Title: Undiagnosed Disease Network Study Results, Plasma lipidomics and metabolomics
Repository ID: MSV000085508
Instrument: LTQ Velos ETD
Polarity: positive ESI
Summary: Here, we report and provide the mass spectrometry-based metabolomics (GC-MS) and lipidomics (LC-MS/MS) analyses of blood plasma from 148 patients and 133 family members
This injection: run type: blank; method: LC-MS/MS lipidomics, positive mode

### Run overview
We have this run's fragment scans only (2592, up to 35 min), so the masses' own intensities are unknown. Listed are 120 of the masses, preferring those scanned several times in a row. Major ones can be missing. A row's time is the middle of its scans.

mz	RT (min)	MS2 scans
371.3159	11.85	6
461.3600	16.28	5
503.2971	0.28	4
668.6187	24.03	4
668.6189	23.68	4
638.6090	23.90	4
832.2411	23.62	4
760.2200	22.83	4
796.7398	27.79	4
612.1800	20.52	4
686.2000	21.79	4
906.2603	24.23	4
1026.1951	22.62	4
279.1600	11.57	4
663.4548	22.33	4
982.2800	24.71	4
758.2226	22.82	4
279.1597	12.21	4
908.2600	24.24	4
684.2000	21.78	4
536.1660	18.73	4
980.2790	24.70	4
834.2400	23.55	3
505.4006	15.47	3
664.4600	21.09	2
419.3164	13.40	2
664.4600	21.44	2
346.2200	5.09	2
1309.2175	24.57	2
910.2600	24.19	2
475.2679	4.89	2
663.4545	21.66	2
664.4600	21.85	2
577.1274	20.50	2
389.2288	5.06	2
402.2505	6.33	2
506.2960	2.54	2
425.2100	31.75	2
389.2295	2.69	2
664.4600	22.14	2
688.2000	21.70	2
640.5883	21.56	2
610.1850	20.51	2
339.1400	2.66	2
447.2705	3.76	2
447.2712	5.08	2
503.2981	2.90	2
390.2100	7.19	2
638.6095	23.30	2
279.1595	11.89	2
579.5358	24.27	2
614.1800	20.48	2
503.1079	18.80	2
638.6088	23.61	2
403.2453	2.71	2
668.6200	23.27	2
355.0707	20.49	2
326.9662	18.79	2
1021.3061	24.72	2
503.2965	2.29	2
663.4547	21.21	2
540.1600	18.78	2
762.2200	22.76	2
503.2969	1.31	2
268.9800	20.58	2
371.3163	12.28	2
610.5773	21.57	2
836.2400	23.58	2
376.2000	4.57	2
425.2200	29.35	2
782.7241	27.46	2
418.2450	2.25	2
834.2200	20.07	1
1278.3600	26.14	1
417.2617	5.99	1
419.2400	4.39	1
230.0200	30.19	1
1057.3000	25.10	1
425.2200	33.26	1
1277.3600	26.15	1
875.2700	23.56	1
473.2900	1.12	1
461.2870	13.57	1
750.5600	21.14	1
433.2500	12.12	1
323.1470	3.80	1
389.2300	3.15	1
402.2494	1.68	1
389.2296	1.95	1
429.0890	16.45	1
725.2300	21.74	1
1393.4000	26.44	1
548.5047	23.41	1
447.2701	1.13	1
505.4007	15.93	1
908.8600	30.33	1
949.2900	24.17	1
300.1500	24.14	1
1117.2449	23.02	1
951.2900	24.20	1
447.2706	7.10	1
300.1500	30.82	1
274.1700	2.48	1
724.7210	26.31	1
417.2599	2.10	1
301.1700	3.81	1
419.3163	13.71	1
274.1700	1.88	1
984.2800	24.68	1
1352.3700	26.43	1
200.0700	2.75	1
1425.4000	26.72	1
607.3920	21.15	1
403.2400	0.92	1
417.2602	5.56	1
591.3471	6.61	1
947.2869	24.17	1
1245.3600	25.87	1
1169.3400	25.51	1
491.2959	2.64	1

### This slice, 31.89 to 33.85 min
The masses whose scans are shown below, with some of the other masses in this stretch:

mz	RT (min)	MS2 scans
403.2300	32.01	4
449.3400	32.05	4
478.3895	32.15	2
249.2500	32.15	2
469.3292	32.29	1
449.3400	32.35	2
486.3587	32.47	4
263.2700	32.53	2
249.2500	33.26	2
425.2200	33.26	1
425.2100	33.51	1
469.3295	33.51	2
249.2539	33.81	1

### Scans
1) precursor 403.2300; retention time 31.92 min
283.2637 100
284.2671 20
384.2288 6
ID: Ranked ion formulas (unconfirmed): C24H35O3S+ 0.24. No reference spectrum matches.

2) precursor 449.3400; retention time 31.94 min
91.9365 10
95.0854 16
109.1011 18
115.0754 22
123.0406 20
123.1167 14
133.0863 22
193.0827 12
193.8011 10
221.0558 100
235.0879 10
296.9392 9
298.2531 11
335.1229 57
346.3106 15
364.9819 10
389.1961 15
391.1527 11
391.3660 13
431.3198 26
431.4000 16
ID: Ion formula probably C26H45N2O4+. A better scan would help confirm this.

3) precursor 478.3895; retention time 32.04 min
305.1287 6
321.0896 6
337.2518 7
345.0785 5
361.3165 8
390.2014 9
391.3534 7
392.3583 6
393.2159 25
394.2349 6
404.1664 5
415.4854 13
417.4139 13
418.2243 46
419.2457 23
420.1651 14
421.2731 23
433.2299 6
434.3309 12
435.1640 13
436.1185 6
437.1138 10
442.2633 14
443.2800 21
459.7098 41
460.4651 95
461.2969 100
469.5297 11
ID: Ion formula probably C29H52NO4+. A better scan would help confirm this. Some main peaks are unassigned, so the spectrum may be mixed.

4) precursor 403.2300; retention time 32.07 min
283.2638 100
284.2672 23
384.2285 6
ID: Ranked ion formulas (unconfirmed): C24H35O3S+ 0.26. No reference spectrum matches.

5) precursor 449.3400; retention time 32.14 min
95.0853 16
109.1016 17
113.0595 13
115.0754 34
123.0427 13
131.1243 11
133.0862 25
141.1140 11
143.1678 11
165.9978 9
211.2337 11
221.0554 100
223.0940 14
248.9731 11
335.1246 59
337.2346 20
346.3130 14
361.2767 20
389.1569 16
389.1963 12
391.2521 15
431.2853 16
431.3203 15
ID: Ion formula probably C26H45N2O4+. A better scan would help confirm this.

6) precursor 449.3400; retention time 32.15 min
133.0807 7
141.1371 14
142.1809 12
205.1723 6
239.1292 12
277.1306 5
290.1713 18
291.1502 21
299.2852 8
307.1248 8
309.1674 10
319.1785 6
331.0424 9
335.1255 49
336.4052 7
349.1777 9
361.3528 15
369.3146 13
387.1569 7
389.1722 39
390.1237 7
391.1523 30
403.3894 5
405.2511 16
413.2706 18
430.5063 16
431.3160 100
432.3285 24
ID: Ion formula probably C26H45N2O4+. A better scan would help confirm this. Some main peaks are unassigned, so the spectrum may be mixed.

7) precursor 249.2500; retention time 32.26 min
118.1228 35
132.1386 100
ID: No formula scored well. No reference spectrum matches.

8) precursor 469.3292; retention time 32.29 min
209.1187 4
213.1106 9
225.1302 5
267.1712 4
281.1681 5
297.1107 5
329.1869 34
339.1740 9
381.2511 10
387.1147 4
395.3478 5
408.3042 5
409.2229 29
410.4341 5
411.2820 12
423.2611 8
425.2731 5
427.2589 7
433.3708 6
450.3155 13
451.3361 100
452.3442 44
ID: Ion formula probably C28H46NaO4+. Another ion of the same compound would help confirm this.

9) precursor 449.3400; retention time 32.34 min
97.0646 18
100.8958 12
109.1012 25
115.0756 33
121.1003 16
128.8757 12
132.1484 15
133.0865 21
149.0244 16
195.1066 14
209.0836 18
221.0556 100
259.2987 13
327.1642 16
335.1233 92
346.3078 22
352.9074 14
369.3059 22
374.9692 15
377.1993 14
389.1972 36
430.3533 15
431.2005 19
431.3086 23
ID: Fragments with one fitting formula: 133.0865 C6H13O3+, 115.0756 C6H11O2+, 109.1012 C8H13+, 97.0646 C6H9O+. Commonly read as 133.0865 (polyethylene glycol unit), though other structures fit. No formula scored well. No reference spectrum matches.

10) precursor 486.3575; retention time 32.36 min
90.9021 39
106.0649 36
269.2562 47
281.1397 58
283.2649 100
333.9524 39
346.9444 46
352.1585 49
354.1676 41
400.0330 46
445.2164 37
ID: Ion formula probably C30H48NO4+. A better scan would help confirm this.

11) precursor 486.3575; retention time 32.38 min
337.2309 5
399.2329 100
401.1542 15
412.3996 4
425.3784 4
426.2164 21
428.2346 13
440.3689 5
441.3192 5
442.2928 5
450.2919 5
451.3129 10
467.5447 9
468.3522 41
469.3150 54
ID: Ion formula probably C30H48NO4+. A better scan would help confirm this.

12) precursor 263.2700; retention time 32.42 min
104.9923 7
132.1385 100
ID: Ion formula probably C14H35N2O2+. Confidence 0.74.
Fragment ions: 132.1385 C7H18NO+

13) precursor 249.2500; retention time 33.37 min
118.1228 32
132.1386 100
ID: No formula scored well. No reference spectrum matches.

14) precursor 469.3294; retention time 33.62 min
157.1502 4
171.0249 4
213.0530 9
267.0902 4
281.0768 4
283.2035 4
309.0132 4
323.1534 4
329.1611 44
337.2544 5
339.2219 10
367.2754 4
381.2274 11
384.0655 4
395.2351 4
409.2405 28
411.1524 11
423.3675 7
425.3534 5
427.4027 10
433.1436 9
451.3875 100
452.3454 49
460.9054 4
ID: Ion formula probably C28H46NaO4+. Another ion of the same compound would help confirm this.

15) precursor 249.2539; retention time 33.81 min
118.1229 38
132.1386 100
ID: Fragments with one fitting formula: 132.1386 C7H18NO+, 118.1229 C6H16NO+. No formula scored well. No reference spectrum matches.

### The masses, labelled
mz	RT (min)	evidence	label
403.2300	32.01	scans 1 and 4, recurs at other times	no label (perhaps background, or a peak's tail)
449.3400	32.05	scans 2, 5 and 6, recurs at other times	tentatively C26H45N2O4+ (perhaps background, or a peak's tail)
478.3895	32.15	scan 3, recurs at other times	tentatively C29H52NO4+ (the spectrum may be mixed) (perhaps background, or a peak's tail)
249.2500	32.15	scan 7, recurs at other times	no label (perhaps background, or a peak's tail)
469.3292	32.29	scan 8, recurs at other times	tentatively C28H46NaO4+ (perhaps background, or a peak's tail)
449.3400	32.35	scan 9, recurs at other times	no label (perhaps background, or a peak's tail)
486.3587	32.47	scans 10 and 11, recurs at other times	tentatively C30H48NO4+ (perhaps background, or a peak's tail)
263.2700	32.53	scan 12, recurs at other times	tentatively C14H35N2O2+ (perhaps background, or a peak's tail)
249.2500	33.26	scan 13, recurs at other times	no label (perhaps background, or a peak's tail)
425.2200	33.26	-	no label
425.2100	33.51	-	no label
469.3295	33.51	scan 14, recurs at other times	tentatively C28H46NaO4+ (perhaps background, or a peak's tail)
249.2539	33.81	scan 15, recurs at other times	no label (perhaps background, or a peak's tail)